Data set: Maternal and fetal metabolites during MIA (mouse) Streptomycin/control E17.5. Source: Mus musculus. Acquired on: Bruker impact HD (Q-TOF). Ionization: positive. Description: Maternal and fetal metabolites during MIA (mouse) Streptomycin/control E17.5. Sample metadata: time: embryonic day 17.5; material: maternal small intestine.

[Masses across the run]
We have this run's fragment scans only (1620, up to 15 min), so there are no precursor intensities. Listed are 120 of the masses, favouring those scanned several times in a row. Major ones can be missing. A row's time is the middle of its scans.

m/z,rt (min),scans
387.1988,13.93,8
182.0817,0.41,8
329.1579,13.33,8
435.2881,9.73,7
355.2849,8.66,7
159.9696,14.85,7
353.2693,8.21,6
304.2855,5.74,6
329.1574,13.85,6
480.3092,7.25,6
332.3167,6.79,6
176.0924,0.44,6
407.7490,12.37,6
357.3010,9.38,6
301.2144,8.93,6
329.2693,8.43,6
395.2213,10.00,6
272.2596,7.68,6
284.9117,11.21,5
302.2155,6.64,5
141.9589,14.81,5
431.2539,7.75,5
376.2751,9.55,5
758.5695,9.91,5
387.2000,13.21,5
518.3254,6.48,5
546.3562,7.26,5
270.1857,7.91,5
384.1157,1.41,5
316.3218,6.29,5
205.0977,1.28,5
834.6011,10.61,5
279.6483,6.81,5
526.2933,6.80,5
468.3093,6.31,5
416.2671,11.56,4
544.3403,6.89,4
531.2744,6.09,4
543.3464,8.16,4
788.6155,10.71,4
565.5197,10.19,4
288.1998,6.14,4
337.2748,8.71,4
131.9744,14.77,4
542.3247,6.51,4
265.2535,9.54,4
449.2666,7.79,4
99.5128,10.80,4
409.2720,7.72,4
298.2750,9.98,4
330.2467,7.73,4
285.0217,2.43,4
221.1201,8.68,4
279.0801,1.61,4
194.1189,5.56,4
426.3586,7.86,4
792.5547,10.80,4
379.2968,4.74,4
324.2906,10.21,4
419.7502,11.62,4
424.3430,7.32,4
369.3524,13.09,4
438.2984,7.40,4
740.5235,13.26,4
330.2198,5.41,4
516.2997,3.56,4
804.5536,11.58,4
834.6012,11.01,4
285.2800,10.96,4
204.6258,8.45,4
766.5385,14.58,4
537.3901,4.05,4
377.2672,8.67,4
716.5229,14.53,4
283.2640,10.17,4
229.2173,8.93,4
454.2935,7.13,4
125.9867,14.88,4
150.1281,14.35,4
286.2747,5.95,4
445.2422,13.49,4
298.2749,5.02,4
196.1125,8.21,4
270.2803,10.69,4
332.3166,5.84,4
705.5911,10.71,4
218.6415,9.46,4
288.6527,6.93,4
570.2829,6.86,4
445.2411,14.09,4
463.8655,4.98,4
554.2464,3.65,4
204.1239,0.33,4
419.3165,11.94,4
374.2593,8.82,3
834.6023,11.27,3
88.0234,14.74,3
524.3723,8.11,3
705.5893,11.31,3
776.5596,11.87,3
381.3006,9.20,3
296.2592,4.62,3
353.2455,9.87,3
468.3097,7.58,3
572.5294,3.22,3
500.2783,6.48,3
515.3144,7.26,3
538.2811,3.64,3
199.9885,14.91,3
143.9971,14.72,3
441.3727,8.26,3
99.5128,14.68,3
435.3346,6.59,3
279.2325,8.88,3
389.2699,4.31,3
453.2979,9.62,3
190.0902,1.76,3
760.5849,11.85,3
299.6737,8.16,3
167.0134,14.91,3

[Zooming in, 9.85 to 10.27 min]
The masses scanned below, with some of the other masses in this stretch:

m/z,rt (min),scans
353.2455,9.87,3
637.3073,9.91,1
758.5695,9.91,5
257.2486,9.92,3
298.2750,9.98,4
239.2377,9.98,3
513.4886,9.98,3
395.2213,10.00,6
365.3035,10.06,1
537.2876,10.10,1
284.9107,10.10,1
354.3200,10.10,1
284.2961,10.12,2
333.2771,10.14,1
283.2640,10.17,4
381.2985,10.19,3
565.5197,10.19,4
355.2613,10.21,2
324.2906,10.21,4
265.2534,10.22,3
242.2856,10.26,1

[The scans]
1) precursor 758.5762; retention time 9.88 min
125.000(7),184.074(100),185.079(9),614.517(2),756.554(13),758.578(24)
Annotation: A weak lead: PC 34:2, C42H80NO8P, [M+H]+.
Peak assignments: 758.578 = C42H81NO8P+ precursor | 184.074 = C5H15NO4P+ | 125.000 = C2H6O4P+

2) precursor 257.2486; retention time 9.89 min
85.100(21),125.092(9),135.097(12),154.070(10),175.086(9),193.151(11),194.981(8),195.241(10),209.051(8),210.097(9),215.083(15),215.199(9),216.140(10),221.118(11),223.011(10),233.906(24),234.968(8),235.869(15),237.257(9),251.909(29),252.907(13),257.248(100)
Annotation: Best ion formula, uncertain: C16H33O2+. This scan alone may not settle the call. Some main peaks are unassigned, so the spectrum may be mixed.

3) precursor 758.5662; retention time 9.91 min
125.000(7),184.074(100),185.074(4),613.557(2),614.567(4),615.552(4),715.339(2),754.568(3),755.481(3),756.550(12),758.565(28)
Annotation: phosphatidylcholine; PC 34:2; C42H80NO8P; [M+H]+.
Peak assignments: 758.565 = C42H81NO8P+ precursor | 184.074 = C5H15NO4P+ | 125.000 = C2H6O4P+

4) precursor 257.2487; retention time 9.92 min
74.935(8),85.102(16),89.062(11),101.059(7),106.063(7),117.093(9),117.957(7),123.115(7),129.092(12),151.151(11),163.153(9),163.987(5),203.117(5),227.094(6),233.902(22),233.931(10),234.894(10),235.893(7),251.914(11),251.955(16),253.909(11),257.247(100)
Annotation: Ion formula C16H33O2+; adduct and structure open. This scan alone may not settle the call.

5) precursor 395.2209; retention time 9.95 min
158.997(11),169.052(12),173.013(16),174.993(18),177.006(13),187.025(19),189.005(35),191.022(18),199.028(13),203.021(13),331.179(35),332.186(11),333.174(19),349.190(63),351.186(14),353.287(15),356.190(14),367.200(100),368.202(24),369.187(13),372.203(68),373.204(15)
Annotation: Probably not a sample metabolite as such: iron adduct ion, FeC17H38N3O2Na+.

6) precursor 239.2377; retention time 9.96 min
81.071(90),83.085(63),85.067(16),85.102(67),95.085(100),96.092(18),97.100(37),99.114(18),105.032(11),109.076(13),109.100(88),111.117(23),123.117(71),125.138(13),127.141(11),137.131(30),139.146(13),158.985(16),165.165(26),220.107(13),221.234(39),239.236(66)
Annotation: Ion formula C16H31O+; adduct and structure open. This scan alone may not settle the call.
Peak assignments: 239.236 = C16H31O+ precursor | 123.117 = C9H15+ loss of C7H16O | 111.117 = C8H15+ loss of C8H16O | 109.100 = C8H13+ loss of C8H18O | 95.085 = C7H11+ loss of C9H20O | 85.102 = C6H13+ loss of C10H18O | 83.085 = C6H11+ loss of C10H20O | 81.071 = C6H9+ loss of C10H22O

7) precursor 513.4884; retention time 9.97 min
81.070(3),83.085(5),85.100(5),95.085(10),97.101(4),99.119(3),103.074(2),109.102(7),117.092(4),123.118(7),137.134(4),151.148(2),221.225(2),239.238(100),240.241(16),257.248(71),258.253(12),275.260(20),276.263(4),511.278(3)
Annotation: Ion formula C32H65O4+; adduct and structure open. Class: Fatty Acyls.
Peak assignments: 257.248 = C16H33O2+ | 239.238 = C16H31O+ | 123.118 = C9H15+ | 117.092 = C6H13O2+ | 109.102 = C8H13+ | 97.101 = C7H13+ | 95.085 = C7H11+ | 85.100 = C6H13+ | 83.085 = C6H11+

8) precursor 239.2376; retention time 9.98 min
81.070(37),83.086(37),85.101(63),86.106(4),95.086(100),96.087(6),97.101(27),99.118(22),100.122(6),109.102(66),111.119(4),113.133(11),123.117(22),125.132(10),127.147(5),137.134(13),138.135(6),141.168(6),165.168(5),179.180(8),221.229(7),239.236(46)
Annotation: Ion formula C16H31O+; adduct and structure open. Class: Fatty Acyls. Possibly formed in the source.
Peak assignments: 239.236 = C16H31O+ precursor | 179.180 = C13H23+ loss of C3H8O | 125.132 = C9H17+ loss of C7H14O | 123.117 = C9H15+ loss of C7H16O | 113.133 = C8H17+ loss of C8H14O | 109.102 = C8H13+ loss of C8H18O | 99.118 = C7H15+ loss of C9H16O | 97.101 = C7H13+ loss of C9H18O | 95.086 = C7H11+ loss of C9H20O | 85.101 = C6H13+ loss of C10H18O | 83.086 = C6H11+ loss of C10H20O | 81.070 = C6H9+ loss of C10H22O

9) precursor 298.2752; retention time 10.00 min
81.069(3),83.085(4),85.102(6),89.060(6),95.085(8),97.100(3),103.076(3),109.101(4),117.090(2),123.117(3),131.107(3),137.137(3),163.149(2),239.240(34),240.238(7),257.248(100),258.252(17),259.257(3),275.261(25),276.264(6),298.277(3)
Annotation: Best ion formula, uncertain: C18H36NO2+. This scan alone may not settle the call.
Peak assignments: 298.277 = C18H36NO2+ precursor | 257.248 = C16H33O2+ loss of C2H3N | 95.085 = C7H11+ | 85.102 = C6H13+ | 83.085 = C6H11+

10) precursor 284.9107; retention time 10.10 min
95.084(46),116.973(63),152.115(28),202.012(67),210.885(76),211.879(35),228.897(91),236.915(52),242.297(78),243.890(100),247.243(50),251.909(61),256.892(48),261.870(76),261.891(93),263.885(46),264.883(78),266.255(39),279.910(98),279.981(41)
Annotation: Reads as inorganic or metal-containing ion.

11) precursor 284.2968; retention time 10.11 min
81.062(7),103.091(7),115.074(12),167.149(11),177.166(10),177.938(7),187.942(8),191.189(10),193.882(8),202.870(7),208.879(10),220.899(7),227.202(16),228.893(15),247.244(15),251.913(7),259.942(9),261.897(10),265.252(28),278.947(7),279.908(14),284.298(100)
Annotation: No annotation.

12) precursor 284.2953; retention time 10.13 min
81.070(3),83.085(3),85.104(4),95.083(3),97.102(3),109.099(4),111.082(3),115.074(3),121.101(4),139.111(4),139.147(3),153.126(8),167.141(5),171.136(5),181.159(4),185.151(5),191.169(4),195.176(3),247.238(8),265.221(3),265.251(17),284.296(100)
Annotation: Best ion formula, uncertain: C18H38NO+.

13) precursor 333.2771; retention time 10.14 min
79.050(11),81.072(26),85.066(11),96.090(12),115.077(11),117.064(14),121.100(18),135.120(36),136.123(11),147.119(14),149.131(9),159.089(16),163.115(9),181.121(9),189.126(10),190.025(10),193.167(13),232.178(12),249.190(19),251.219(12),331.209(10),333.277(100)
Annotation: Ion formula C20H38NaO2+; adduct and structure open. This ion alone may not settle the call.

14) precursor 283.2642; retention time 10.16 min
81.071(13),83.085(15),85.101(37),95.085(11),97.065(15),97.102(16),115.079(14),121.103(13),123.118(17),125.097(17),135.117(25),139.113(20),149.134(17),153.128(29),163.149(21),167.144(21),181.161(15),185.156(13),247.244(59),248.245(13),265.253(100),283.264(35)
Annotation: Ion formula C18H35O2+; adduct and structure open. This scan alone may not settle the call.
Peak assignments: 283.264 = C18H35O2+ precursor | 265.253 = C18H33O+ loss of H2O | 167.144 = C11H19O+ loss of C7H16O | 153.128 = C10H17O+ loss of C8H18O | 135.117 = C10H15+ | 125.097 = C8H13O+ loss of C10H22O | 97.102 = C7H13+ loss of C11H22O2 | 97.065 = C6H9O+ loss of C12H26O | 95.085 = C7H11+ loss of C11H24O2 | 85.101 = C6H13+ loss of C12H22O2 | 83.085 = C6H11+ | 81.071 = C6H9+

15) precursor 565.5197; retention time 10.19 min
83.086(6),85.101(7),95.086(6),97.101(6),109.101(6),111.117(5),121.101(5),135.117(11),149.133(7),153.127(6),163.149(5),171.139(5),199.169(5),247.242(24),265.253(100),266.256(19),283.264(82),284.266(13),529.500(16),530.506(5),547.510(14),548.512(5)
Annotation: Ion formula C36H69O4+; adduct and structure open. Class: Fatty Acyls.
Peak assignments: 547.510 = C36H67O3+ loss of H2O | 529.500 = C36H65O2+ loss of 2 H2O | 283.264 = C18H35O2+ | 265.253 = C18H33O+ | 247.242 = C18H31+ | 199.169 = C12H23O2+ | 171.139 = C10H19O2+ | 153.127 = C10H17O+ | 149.133 = C11H17+ | 135.117 = C10H15+ | 121.101 = C9H13+ | 111.117 = C8H15+ | 109.101 = C8H13+ | 97.101 = C7H13+ | 95.086 = C7H11+ | 85.101 = C6H13+ | 83.086 = C6H11+

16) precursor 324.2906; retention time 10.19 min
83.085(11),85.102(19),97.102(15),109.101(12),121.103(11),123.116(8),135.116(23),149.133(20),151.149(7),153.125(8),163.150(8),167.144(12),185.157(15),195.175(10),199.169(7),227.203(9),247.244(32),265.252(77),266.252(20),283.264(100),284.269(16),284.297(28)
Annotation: Best ion formula, uncertain: C20H38NO2+. This scan alone may not settle the call.
Peak assignments: 283.264 = C18H35O2+ loss of C2H3N | 265.252 = C18H33O+ loss of C2H5NO | 199.169 = C12H23O2+ loss of C8H15N | 195.175 = C13H23O+ loss of C7H15NO | 149.133 = C11H17+ loss of C9H21NO2 | 135.116 = C10H15+ loss of C10H23NO2 | 123.116 = C9H15+ | 109.101 = C8H13+ | 97.102 = C7H13+ | 85.102 = C6H13+ | 83.085 = C6H11+

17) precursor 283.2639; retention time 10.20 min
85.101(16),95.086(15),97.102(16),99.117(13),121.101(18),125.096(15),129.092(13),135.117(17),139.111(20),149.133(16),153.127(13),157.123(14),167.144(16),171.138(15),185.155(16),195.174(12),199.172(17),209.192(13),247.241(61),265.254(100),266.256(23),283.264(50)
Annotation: Ion formula C18H35O2+; adduct and structure open.
Peak assignments: 283.264 = C18H35O2+ precursor | 265.254 = C18H33O+ loss of H2O | 247.241 = C18H31+ loss of 2 H2O | 195.174 = C13H23O+ loss of C5H12O | 171.138 = C10H19O2+ loss of C8H16 | 167.144 = C11H19O+ loss of C7H16O | 157.123 = C9H17O2+ loss of C9H18 | 153.127 = C10H17O+ loss of C8H18O | 149.133 = C11H17+ | 139.111 = C9H15O+ loss of C9H20O | 135.117 = C10H15+ | 129.092 = C7H13O2+ loss of C11H22 | 125.096 = C8H13O+ loss of C10H22O | 121.101 = C9H13+ | 99.117 = C7H15+ loss of C11H20O2 | 97.102 = C7H13+ loss of C11H22O2 | 95.086 = C7H11+ loss of C11H24O2 | 85.101 = C6H13+ loss of C12H22O2

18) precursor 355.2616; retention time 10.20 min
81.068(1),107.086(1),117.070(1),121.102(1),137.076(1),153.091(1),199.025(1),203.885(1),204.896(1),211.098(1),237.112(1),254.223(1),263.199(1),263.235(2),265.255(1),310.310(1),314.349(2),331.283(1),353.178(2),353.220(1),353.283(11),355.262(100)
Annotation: Best ion formula, uncertain: C22H36NaO2+.

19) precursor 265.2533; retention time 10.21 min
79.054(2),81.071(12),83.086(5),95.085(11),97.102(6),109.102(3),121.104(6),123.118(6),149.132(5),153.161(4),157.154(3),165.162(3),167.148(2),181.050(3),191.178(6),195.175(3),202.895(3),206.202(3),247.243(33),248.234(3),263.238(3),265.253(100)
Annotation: Ion formula C18H33O+; adduct and structure open.
Peak assignments: 265.253 = C18H33O+ precursor | 247.243 = C18H31+ loss of H2O | 195.175 = C13H23O+ loss of C5H10 | 109.102 = C8H13+ loss of C10H20O | 97.102 = C7H13+ loss of C11H20O | 95.085 = C7H11+ loss of C11H22O | 83.086 = C6H11+ loss of C12H22O | 81.071 = C6H9+ loss of C12H24O | 79.054 = C6H7+ loss of C12H26O

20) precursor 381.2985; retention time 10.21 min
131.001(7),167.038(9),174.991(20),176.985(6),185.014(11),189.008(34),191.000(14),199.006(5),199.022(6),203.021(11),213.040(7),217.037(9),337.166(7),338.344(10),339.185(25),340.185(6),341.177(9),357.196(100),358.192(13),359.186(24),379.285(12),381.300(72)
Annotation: Best ion formula, uncertain: C21H42NaO4+. This ion alone may not settle the call. Some main peaks are unassigned, so the spectrum may be mixed.

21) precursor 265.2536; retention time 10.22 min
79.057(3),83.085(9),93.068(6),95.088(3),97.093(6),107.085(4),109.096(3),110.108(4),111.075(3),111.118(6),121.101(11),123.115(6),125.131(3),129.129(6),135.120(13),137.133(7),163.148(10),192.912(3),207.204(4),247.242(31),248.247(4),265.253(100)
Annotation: Ion formula C18H33O+; adduct and structure open.

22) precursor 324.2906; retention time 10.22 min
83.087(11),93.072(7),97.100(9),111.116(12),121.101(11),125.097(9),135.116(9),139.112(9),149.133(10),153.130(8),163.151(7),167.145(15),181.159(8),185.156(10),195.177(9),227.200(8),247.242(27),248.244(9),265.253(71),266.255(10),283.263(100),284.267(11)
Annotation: Best ion formula, uncertain: C20H38NO2+.
Peak assignments: 283.263 = C18H35O2+ loss of C2H3N | 265.253 = C18H33O+ loss of C2H5NO | 247.242 = C18H31+ loss of C2H7NO2 | 227.200 = C14H27O2+ loss of C6H11N | 181.159 = C12H21O+ loss of C8H17NO | 149.133 = C11H17+ loss of C9H21NO2 | 139.112 = C9H15O+ loss of C11H23NO | 125.097 = C8H13O+ loss of C12H25NO | 121.101 = C9H13+ | 111.116 = C8H15+ | 83.087 = C6H11+

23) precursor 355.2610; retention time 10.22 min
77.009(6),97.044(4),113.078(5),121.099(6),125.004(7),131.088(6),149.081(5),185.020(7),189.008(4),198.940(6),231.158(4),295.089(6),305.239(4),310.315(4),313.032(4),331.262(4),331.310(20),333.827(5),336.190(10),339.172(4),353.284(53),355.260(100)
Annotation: Ion formula C22H36NaO2+; adduct and structure open. This ion alone may not settle the call.

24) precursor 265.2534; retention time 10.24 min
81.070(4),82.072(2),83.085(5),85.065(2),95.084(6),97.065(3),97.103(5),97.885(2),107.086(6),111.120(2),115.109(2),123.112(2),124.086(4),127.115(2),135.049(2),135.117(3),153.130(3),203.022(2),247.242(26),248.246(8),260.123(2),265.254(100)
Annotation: Likely the lipid FA 18:1 (C18H34O2, [M+H-H2O]+).
Peak assignments: 265.254 = C18H33O+ precursor | 247.242 = C18H31+ loss of H2O | 135.117 = C10H15+ loss of C8H18O | 107.086 = C8H11+ loss of C10H22O | 97.065 = C6H9O+ loss of C12H24 | 85.065 = C5H9O+ loss of C13H24 | 83.085 = C6H11+ loss of C12H22O | 81.070 = C6H9+ loss of C12H24O

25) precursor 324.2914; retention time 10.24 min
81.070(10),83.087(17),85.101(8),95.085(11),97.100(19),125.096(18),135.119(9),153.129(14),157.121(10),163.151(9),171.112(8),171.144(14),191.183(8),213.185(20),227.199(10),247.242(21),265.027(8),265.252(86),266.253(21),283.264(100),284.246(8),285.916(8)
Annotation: Best ion formula, uncertain: C20H38NO2+.
Peak assignments: 283.264 = C18H35O2+ loss of C2H3N | 265.252 = C18H33O+ loss of C2H5NO | 247.242 = C18H31+ loss of C2H7NO2 | 213.185 = C13H25O2+ loss of C7H13N | 125.096 = C8H13O+ loss of C12H25NO | 95.085 = C7H11+ | 85.101 = C6H13+ | 81.070 = C6H9+

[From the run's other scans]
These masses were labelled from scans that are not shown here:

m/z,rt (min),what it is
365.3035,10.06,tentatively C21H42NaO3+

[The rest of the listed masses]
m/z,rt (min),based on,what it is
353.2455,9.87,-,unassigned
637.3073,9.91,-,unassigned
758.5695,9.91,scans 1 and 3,"PC 34:2, C42H80NO8P [M+H]+"
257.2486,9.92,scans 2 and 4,tentatively C16H33O2+ (the spectrum may be mixed)
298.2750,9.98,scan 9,tentatively C18H36NO2+
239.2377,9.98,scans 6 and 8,probably C16H31O+
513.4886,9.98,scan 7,C32H65O4+
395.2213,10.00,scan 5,probably an iron adduct ion
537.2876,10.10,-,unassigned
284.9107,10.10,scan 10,probably an inorganic or metal-containing ion
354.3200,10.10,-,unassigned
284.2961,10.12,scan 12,tentatively C18H38NO+
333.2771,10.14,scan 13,probably C20H38NaO2+
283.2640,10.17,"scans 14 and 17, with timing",probably [M+H]+ of the molecule that gives 265.2534 (likely FA 18:1)
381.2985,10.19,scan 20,tentatively C21H42NaO4+ (the spectrum may be mixed)
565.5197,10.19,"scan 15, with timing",probably [2M+H]+ of the molecule that gives 265.2534 (likely FA 18:1)
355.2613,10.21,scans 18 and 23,tentatively C22H36NaO2+
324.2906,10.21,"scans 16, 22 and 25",tentatively C20H38NO2+
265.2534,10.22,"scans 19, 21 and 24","likely FA 18:1, C18H34O2 [M+H-H2O]+"
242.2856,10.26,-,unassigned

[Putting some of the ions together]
- At 10.22 min, 3 masses probably come from one molecule, likely FA 18:1 (C18H34O2): 265.2534 [M+H-H2O]+, 283.2640 [M+H]+ and 565.5197 [2M+H]+.